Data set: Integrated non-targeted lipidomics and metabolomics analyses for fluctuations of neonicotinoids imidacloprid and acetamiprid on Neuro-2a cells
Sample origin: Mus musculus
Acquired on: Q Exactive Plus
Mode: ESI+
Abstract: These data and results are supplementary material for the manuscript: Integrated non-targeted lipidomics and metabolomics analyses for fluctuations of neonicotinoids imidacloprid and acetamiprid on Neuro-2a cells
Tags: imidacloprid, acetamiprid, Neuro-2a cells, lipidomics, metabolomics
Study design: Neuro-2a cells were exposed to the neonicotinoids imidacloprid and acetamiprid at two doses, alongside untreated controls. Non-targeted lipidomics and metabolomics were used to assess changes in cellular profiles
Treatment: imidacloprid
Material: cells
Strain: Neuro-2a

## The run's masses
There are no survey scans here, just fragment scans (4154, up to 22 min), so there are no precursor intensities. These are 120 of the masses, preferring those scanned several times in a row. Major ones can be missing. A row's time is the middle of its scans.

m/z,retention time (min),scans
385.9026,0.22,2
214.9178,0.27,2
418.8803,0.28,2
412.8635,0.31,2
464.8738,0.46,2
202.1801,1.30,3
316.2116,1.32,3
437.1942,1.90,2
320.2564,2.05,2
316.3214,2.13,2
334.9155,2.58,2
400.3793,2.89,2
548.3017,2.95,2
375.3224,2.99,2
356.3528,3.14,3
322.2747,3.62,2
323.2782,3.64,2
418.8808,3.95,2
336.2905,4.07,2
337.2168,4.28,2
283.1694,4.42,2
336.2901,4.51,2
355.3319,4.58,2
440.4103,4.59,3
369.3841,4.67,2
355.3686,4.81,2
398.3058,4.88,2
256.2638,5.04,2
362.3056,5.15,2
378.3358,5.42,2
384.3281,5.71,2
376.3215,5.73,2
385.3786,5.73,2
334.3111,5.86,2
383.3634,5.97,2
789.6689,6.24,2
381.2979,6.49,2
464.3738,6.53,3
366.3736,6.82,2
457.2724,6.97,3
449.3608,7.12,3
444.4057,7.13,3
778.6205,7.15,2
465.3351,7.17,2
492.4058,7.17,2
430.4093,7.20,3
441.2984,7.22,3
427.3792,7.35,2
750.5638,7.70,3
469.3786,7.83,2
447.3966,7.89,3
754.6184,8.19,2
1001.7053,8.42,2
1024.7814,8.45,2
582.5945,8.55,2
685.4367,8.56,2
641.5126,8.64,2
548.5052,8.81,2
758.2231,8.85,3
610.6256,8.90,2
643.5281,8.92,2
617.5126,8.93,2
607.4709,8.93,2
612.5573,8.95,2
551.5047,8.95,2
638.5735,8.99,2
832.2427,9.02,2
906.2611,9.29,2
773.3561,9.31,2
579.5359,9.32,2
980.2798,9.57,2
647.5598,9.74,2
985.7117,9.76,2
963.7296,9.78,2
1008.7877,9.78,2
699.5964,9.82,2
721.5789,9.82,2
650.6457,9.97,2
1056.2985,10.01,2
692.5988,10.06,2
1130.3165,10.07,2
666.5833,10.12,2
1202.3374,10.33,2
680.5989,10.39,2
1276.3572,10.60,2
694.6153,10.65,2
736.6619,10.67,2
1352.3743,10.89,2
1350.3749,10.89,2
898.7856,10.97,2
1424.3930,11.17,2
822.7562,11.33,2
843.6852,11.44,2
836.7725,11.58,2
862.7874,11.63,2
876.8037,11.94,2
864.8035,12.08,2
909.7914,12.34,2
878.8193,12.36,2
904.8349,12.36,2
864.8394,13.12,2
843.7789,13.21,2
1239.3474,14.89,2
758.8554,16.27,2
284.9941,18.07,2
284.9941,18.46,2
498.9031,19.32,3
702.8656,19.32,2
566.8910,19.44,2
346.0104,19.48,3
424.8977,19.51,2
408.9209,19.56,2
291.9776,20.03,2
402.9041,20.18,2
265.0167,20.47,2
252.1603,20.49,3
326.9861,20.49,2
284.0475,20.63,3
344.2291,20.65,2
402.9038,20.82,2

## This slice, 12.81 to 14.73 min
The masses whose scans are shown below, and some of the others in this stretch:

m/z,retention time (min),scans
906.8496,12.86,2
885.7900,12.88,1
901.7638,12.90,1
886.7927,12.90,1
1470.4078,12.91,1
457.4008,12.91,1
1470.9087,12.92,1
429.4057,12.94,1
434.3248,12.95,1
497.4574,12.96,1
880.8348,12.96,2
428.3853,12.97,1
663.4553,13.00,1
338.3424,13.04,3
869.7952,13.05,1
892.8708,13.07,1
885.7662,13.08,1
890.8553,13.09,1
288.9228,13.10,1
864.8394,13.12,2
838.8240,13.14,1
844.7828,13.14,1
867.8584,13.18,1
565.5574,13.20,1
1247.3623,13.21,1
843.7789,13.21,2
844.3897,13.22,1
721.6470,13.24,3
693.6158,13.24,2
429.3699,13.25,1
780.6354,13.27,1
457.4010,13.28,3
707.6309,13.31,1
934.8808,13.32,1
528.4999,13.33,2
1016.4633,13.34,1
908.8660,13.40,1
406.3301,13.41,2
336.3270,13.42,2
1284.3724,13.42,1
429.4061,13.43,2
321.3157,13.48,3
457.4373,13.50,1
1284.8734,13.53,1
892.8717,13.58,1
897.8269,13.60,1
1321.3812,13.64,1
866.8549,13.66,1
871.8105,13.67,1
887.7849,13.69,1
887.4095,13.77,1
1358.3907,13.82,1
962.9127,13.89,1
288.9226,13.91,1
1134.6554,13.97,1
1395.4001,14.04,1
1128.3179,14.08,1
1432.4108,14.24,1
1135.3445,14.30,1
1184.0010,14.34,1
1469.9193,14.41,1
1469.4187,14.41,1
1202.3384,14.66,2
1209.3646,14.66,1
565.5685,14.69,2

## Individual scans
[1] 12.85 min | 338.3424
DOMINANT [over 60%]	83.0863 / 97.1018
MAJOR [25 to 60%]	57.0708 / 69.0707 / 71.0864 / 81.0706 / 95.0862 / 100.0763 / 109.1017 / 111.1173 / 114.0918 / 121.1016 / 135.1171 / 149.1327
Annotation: C22H44NO+; most likely C22H43NO as [M+H]+. No structure assigned. Class: Fatty Acyls.
Peaks:
  149.1327 C11H17+
  135.1171 C10H15+
  121.1016 C9H13+
  114.0918 C6H12NO+
  111.1173 C8H15+
  109.1017 C8H13+
  100.0763 C5H10NO+
  97.1018 C7H13+
  95.0862 C7H11+
  83.0863 C6H11+
  81.0706 C6H9+
  71.0864 C5H11+
  69.0707 C5H9+
  57.0708 C4H9+

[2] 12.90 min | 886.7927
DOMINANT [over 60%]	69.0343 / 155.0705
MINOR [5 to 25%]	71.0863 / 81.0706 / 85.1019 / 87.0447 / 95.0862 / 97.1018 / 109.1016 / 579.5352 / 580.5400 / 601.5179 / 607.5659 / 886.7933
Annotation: Fragments with one fitting formula: 109.1016 C8H13+, 97.1018 C7H13+, 95.0862 C7H11+, 87.0447 C4H7O2+, 85.1019 C6H13+, 81.0706 C6H9+, 71.0863 C5H11+, 69.0343 C4H5O+.

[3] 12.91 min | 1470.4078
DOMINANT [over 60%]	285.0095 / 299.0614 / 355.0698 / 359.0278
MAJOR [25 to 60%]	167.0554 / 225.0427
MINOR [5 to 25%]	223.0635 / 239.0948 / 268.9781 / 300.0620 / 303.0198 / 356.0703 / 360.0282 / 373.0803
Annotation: Reads as siloxane background ion.

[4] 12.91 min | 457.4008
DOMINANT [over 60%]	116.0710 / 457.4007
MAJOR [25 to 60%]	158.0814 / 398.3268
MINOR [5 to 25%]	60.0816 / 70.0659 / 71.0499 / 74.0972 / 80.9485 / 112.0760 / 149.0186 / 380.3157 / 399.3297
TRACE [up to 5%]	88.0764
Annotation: Formula candidates: C26H53N2O4+ 0.55. If right, neutral C26H52N2O4, [M+H]+. If C26H53N2O4+: fragment formulas: 398.3268 C23H44NO4+, 380.3157 C23H42NO3+, 158.0814 C7H12NO3+, 116.0710 C5H10NO2+, 112.0760 C6H10NO+, 88.0764 C4H10NO+, 74.0972 C4H12N+, 71.0499 C4H7O+, 70.0659 C4H8N+, 60.0816 C3H10N+.

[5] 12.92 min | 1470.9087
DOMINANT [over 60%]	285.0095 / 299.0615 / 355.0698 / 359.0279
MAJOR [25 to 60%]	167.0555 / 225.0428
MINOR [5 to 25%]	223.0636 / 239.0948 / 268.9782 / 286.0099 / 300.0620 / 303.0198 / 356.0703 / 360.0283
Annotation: Reads as siloxane background ion.

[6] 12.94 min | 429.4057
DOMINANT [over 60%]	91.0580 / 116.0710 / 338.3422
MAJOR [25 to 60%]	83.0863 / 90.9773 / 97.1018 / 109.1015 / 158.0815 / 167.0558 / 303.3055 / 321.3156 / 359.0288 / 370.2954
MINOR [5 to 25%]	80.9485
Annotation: Precursor loses C3H9NO2 to 338.3422. Fragments with one fitting formula: 116.0710 C5H10NO2+, 109.1015 C8H13+, 97.1018 C7H13+, 83.0863 C6H11+.

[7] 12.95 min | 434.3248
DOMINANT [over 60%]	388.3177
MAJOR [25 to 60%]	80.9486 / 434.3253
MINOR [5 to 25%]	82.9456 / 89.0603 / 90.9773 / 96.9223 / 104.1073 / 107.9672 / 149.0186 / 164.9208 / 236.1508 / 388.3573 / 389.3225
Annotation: Fragments with one fitting formula: 104.1073 C5H14NO+, 89.0603 C4H9O2+.

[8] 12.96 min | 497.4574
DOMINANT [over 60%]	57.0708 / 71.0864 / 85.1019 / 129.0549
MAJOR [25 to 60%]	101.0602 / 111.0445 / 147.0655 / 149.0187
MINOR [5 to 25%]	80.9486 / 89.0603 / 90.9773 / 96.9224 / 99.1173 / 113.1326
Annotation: Formula candidates: C31H61O4+ 0.88. If right, neutral C31H60O4, [M+H]+. If C31H61O4+: assigned ions: 147.0655 C6H11O4+, 129.0549 C6H9O3+, 113.1326 C8H17+, 111.0445 C6H7O2+, 101.0602 C5H9O2+, 99.1173 C7H15+, 85.1019 C6H13+, 71.0864 C5H11+, 57.0708 C4H9+.

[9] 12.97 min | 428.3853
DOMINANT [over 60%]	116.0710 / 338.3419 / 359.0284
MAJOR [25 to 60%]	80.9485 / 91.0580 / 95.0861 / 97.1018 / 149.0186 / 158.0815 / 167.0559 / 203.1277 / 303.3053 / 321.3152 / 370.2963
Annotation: Fragments with one fitting formula: 116.0710 C5H10NO2+, 97.1018 C7H13+, 95.0861 C7H11+.

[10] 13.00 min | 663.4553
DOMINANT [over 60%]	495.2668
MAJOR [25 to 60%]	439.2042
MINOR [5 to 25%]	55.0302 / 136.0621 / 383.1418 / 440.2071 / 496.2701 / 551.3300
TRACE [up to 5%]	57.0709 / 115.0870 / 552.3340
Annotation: [M+H]+ of C42H63O4P, probably Tris(2,4-di-tert-butylphenyl)phosphate, CC(C)(C)c1ccc(OP(=O)(Oc2ccc(C(C)(C)C)cc2C(C)(C)C)Oc2ccc(C(C)(C)C)cc2C(C)(C)C)c(C(C)(C)C)c1. Class: Organic phosphoric acids and derivatives.
Structure candidates for C42H63O4P [M+H]+, most likely first:
  Tris(2,4-di-tert-butylphenyl)phosphate, CC(C)(C)c1ccc(OP(=O)(Oc2ccc(C(C)(C)C)cc2C(C)(C)C)Oc2ccc(C(C)(C)C)cc2C(C)(C)C)c(C(C)(C)C)c1: 80%
  not listed: 20%
Peaks:
  551.3300 C34H48O4P+
  495.2668 C30H40O4P+
  439.2042 C26H32O4P+
  383.1418 C22H24O4P+

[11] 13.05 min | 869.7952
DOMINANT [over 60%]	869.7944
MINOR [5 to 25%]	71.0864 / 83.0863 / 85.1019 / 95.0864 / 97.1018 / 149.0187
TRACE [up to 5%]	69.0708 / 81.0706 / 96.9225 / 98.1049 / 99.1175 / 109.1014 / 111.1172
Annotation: Ion formula probably C55H106NaO5+.
Peaks:
  869.7944 C55H106NaO5+ precursor
  111.1172 C8H15+
  109.1014 C8H13+
  99.1175 C7H15+
  97.1018 C7H13+
  95.0864 C7H11+
  85.1019 C6H13+
  83.0863 C6H11+
  81.0706 C6H9+
  71.0864 C5H11+
  69.0708 C5H9+

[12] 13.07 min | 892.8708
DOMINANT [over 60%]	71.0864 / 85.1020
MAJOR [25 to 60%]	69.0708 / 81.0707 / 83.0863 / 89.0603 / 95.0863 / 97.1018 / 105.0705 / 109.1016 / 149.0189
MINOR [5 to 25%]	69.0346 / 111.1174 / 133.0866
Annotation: Fragments with one fitting formula: 133.0866 C6H13O3+, 111.1174 C8H15+, 109.1016 C8H13+, 105.0705 C8H9+, 97.1018 C7H13+, 95.0863 C7H11+, 89.0603 C4H9O2+, 85.1020 C6H13+, 83.0863 C6H11+, 81.0707 C6H9+, 71.0864 C5H11+, 69.0708 C5H9+, 69.0346 C4H5O+.

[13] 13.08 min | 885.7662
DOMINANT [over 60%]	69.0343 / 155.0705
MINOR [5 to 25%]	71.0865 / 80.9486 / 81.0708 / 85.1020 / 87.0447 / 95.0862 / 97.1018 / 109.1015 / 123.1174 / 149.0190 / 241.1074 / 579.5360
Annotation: Ion formula probably C55H106KO5+.
Peaks:
  579.5360 C37H71O4+
  155.0705 C8H11O3+
  109.1015 C8H13+
  97.1018 C7H13+
  95.0862 C7H11+
  87.0447 C4H7O2+
  85.1020 C6H13+
  81.0708 C6H9+
  71.0865 C5H11+
  69.0343 C4H5O+

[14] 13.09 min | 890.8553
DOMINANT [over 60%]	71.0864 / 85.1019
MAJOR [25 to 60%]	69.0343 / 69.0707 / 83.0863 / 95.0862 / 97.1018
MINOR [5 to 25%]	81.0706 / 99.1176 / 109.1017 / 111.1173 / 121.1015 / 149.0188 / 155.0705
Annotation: Ion formula probably C57H112NO5+.
Peaks:
  155.0705 C8H11O3+
  121.1015 C9H13+
  111.1173 C8H15+
  109.1017 C8H13+
  99.1176 C7H15+
  97.1018 C7H13+
  95.0862 C7H11+
  85.1019 C6H13+
  83.0863 C6H11+
  81.0706 C6H9+
  71.0864 C5H11+
  69.0707 C5H9+
  69.0343 C4H5O+

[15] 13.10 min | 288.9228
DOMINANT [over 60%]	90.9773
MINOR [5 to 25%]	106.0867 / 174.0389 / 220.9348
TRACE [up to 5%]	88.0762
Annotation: Reads as inorganic or metal-containing ion.

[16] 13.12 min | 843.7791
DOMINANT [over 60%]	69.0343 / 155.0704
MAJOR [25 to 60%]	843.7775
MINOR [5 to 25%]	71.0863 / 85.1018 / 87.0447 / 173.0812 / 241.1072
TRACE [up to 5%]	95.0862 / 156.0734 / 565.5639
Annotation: Ion formula probably C53H104NaO5+.
Peaks:
  843.7775 C53H104NaO5+ precursor
  173.0812 C8H13O4+
  155.0704 C8H11O3+
  87.0447 C4H7O2+
  85.1018 C6H13+
  71.0863 C5H11+
  69.0343 C4H5O+

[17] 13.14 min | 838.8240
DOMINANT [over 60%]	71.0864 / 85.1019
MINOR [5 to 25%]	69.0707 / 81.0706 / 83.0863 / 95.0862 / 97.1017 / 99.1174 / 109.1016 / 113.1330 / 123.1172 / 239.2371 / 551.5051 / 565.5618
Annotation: Ion formula probably C53H108NO5+.
Peaks:
  239.2371 C16H31O+
  113.1330 C8H17+
  109.1016 C8H13+
  99.1174 C7H15+
  97.1017 C7H13+
  95.0862 C7H11+
  85.1019 C6H13+
  83.0863 C6H11+
  81.0706 C6H9+
  71.0864 C5H11+
  69.0707 C5H9+

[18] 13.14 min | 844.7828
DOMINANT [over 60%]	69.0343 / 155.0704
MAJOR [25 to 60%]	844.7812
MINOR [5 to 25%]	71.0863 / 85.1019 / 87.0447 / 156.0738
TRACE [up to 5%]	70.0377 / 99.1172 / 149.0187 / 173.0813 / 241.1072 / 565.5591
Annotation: Fragments with one fitting formula: 87.0447 C4H7O2+, 85.1019 C6H13+, 71.0863 C5H11+, 69.0343 C4H5O+.

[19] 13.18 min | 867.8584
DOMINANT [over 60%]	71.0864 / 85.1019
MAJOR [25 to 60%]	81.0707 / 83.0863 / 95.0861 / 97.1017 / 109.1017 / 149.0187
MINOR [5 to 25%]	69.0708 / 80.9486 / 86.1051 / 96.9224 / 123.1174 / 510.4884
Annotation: Ion formula probably C55H112NO5+. What was isolated is the M+1 isotope of that ion.

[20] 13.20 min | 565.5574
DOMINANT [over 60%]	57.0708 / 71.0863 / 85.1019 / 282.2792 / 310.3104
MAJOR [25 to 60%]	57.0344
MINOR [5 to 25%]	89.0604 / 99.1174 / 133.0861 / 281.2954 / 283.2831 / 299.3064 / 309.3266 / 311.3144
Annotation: Formula candidates: C37H73O3+ 0.64. If right, neutral C37H72O3, [M+H]+. If C37H73O3+: peaks explained: 99.1174 C7H15+, 85.1019 C6H13+, 71.0863 C5H11+, 57.0708 C4H9+, 57.0344 C3H5O+.

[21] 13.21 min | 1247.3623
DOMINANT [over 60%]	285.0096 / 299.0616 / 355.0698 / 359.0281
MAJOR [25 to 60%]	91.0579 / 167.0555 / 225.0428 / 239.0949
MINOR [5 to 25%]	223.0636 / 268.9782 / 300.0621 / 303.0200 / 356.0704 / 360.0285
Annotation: Reads as siloxane background ion.

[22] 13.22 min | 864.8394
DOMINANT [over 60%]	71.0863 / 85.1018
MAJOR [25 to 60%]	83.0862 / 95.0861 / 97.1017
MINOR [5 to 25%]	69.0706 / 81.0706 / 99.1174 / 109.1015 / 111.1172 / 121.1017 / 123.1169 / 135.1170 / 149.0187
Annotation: Ion formula probably C55H110NO5+.
Peaks:
  135.1170 C10H15+
  121.1017 C9H13+
  111.1172 C8H15+
  109.1015 C8H13+
  99.1174 C7H15+
  97.1017 C7H13+
  95.0861 C7H11+
  85.1018 C6H13+
  83.0862 C6H11+
  81.0706 C6H9+
  71.0863 C5H11+
  69.0706 C5H9+

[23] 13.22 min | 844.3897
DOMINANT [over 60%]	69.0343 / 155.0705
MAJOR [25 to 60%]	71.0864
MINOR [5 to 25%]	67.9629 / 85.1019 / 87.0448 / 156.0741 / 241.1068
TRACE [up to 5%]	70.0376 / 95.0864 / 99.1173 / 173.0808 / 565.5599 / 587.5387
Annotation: Fragments with one fitting formula: 87.0448 C4H7O2+, 85.1019 C6H13+, 71.0864 C5H11+, 69.0343 C4H5O+.

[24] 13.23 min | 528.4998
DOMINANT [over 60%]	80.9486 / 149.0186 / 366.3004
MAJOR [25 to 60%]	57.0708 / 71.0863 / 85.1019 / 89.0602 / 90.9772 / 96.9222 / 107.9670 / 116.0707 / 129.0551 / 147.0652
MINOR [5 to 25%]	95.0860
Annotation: The ion is C32H66NO4+. Another ion of the same compound would help confirm this.
Peaks:
  147.0652 C6H11O4+
  129.0551 C6H9O3+
  95.0860 C7H11+
  85.1019 C6H13+
  71.0863 C5H11+
  57.0708 C4H9+

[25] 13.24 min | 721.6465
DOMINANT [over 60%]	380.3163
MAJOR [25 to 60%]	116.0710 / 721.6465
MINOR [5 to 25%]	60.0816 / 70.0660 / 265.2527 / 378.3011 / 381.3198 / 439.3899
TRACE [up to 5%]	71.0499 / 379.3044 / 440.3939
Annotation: Formula candidates: C44H85N2O5+ 0.31. Fragments with one fitting formula: 116.0710 C5H10NO2+, 70.0660 C4H8N+, 60.0816 C3H10N+.

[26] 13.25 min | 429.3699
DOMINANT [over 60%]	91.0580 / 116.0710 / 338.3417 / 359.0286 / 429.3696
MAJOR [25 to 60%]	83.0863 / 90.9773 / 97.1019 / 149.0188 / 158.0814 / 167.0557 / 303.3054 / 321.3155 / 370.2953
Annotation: Fragments with one fitting formula: 116.0710 C5H10NO2+, 97.1019 C7H13+, 83.0863 C6H11+.

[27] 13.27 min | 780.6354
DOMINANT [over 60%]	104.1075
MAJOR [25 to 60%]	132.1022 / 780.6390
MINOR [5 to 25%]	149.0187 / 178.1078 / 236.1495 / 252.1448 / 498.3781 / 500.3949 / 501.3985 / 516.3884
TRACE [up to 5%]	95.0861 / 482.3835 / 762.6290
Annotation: C46H86NO8+; most likely C46H85NO8 as [M+H]+. No structure assigned.
Peaks:
  780.6390 C46H86NO8+ precursor
  762.6290 C46H84NO7+ (loss of H2O)
  500.3949 C28H54NO6+
  252.1448 C10H22NO6+
  236.1495 C10H22NO5+
  178.1078 C7H16NO4+
  132.1022 C6H14NO2+
  104.1075 C5H14NO+
  95.0861 C7H11+

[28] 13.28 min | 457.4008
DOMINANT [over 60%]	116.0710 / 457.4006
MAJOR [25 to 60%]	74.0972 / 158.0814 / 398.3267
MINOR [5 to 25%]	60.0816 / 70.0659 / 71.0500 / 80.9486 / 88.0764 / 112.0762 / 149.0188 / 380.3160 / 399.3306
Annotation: Formula candidates: C26H53N2O4+ 0.56. If right, neutral C26H52N2O4, [M+H]+. If C26H53N2O4+: fragments: 398.3267 C23H44NO4+, 380.3160 C23H42NO3+, 158.0814 C7H12NO3+, 116.0710 C5H10NO2+, 112.0762 C6H10NO+, 88.0764 C4H10NO+, 74.0972 C4H12N+, 71.0500 C4H7O+, 70.0659 C4H8N+, 60.0816 C3H10N+.

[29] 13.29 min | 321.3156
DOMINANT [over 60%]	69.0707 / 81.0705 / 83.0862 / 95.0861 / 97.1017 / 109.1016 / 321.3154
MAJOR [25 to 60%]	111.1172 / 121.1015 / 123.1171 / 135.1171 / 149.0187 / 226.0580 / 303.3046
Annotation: C22H41O+; most likely C22H42O2 as [M+H-H2O]+. No structure assigned. Class: Fatty Acyls.
Peaks:
  321.3154 C22H41O+ precursor
  303.3046 C22H39+ (loss of H2O)
  135.1171 C10H15+
  121.1015 C9H13+
  111.1172 C8H15+
  109.1016 C8H13+
  97.1017 C7H13+
  95.0861 C7H11+
  83.0862 C6H11+
  81.0705 C6H9+
  69.0707 C5H9+

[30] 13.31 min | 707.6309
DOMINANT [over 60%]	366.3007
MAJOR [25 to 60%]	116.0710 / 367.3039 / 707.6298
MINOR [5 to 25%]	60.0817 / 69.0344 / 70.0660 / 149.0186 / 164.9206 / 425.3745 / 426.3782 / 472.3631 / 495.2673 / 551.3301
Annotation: Formula candidates: C43H83N2O5+ 0.21. Fragments with one fitting formula: 116.0710 C5H10NO2+, 70.0660 C4H8N+, 69.0344 C4H5O+, 60.0817 C3H10N+.

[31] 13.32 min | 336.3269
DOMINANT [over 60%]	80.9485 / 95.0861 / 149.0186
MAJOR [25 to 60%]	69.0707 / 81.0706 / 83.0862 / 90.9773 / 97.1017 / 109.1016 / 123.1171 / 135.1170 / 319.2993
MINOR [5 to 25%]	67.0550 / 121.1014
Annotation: Ion formula probably C22H42NO+.
Peaks:
  135.1170 C10H15+
  121.1014 C9H13+
  109.1016 C8H13+
  97.1017 C7H13+
  95.0861 C7H11+
  83.0862 C6H11+
  81.0706 C6H9+
  69.0707 C5H9+
  67.0550 C5H7+

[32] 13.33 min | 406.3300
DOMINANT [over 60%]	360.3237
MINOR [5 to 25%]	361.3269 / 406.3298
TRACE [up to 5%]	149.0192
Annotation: Ion formula probably C23H45NNaO3+. This scan alone may not settle the call.
Structure candidates for C23H45NO3 [M+Na]+, most likely first:
  Serinolamide A, CCCCCCCCCCCCCC=CCCC(=O)N(C)C(CO)COC: 19%
  11-(dodecanoylamino)undecanoic acid, CCCCCCCCCCCC(=O)NCCCCCCCCCCC(=O)O: 3%
  not listed: 78%
Peaks:
  406.3298 C23H45NNaO3+ precursor
  360.3237 C22H43NNaO+ (loss of CH2O2)

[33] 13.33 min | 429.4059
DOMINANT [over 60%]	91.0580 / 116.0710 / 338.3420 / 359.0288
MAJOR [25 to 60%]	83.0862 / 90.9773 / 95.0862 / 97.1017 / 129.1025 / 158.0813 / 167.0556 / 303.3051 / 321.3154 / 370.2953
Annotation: Fragments with one fitting formula: 116.0710 C5H10NO2+, 97.1017 C7H13+, 95.0862 C7H11+, 83.0862 C6H11+.

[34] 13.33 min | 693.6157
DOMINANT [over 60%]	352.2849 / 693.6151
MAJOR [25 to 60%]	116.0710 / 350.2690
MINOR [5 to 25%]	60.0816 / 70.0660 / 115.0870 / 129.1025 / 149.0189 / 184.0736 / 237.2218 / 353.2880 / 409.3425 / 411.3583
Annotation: Formula candidates: C42H81N2O5+ 0.24. Fragments with one fitting formula: 116.0710 C5H10NO2+, 115.0870 C5H11N2O+, 70.0660 C4H8N+, 60.0816 C3H10N+.

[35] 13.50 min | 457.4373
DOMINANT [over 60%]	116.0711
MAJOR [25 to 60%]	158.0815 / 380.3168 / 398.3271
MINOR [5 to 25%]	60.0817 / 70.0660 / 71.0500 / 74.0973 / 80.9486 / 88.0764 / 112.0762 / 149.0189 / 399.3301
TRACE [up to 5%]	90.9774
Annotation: Fragments with one fitting formula: 116.0711 C5H10NO2+, 112.0762 C6H10NO+, 88.0764 C4H10NO+, 74.0973 C4H12N+, 71.0500 C4H7O+, 70.0660 C4H8N+, 60.0817 C3H10N+.

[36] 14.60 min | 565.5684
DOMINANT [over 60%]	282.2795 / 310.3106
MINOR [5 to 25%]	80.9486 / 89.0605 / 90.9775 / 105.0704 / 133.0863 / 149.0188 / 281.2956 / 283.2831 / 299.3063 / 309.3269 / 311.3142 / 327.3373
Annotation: Likely N-[2-(hexadecanoylamino)ethyl]octadecanamide, CCCCCCCCCCCCCCCCCC(=O)NCCNC(=O)CCCCCCCCCCCCCCC or a close isomer (C36H72N2O2, [M+H]+).
Peaks:
  327.3373 C20H43N2O+
  310.3106 C20H40NO+
  309.3269 C20H41N2+
  299.3063 C18H39N2O+
  282.2795 C18H36NO+
  281.2956 C18H37N2+
  105.0704 C8H9+

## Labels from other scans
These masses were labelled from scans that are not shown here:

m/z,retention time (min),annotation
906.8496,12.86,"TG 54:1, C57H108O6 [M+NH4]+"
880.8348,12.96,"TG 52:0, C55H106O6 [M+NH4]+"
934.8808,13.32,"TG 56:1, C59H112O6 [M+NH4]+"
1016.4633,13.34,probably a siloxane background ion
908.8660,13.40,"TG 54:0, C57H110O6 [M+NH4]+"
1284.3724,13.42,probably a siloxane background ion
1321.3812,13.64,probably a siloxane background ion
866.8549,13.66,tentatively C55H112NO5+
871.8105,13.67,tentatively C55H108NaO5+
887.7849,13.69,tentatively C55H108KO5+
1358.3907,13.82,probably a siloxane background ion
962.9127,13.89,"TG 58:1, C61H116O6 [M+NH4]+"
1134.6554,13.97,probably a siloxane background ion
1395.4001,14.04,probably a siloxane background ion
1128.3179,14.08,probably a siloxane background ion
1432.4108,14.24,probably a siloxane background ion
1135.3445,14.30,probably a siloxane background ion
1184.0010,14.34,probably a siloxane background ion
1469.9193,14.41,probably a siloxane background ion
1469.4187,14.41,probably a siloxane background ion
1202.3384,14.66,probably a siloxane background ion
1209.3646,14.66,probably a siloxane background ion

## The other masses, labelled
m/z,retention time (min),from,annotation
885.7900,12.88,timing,probably [M+Na]+ of the molecule that gives 880.8348 (TG 52:0)
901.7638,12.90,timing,probably [M+K]+ of the molecule that gives 880.8348 (TG 52:0)
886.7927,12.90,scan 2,unknown
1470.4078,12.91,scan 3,probably a siloxane background ion
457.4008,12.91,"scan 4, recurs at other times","unknown (perhaps background, or a peak's tail)"
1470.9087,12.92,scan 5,probably a siloxane background ion
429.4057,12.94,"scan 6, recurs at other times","unknown (perhaps background, or a peak's tail)"
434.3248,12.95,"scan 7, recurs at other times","unknown (perhaps background, or a peak's tail)"
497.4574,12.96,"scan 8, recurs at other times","unknown (perhaps background, or a peak's tail)"
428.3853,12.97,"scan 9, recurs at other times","unknown (perhaps background, or a peak's tail)"
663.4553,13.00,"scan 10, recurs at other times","likely Tris(2,4-di-tert-butylphenyl)phosphate, C42H63O4P [M+H]+, usually a lab contaminant (perhaps background, or a peak's tail)"
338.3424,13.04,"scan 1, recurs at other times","probably C22H43NO [M+H]+ (perhaps background, or a peak's tail)"
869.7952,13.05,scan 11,tentatively C55H106NaO5+
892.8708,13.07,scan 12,unknown
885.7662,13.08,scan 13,tentatively C55H106KO5+
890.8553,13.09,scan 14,tentatively C57H112NO5+
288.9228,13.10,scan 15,probably an inorganic or metal-containing ion
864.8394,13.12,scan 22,tentatively C55H110NO5+
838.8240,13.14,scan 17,tentatively C53H108NO5+
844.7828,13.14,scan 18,unknown
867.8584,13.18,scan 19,perhaps an isotope peak of C55H112NO5+
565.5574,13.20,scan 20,unknown
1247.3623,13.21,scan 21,probably a siloxane background ion
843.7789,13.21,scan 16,tentatively C53H104NaO5+
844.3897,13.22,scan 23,unknown
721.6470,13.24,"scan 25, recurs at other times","unknown (perhaps background, or a peak's tail)"
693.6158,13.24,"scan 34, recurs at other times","unknown (perhaps background, or a peak's tail)"
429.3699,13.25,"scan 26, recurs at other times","unknown (perhaps background, or a peak's tail)"
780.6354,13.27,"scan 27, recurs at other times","probably C46H85NO8 [M+H]+ (perhaps background, or a peak's tail)"
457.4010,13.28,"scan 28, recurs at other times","unknown (perhaps background, or a peak's tail)"
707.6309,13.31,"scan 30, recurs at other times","unknown (perhaps background, or a peak's tail)"
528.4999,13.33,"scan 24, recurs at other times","probably C32H66NO4+ (perhaps background, or a peak's tail)"
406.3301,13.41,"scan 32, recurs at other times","tentatively C23H45NNaO3+ (perhaps background, or a peak's tail)"
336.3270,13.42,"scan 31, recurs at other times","tentatively C22H42NO+ (perhaps background, or a peak's tail)"
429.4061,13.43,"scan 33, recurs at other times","unknown (perhaps background, or a peak's tail)"
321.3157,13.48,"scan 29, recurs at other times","probably C22H42O2 [M+H-H2O]+ (perhaps background, or a peak's tail)"
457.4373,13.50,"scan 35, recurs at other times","unknown (perhaps background, or a peak's tail)"
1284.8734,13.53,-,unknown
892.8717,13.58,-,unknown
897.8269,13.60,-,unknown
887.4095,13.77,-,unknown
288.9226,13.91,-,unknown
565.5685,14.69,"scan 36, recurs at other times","likely N-[2-(hexadecanoylamino)ethyl]octadecanamide or an isomer, C36H72N2O2 [M+H]+, usually a lab contaminant (perhaps background, or a peak's tail)"

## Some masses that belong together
- At 12.96 min, 3 masses probably come from one molecule, TG 52:0 (C55H106O6): 880.8348 [M+NH4]+, 885.7900 [M+Na]+ and 901.7638 [M+K]+.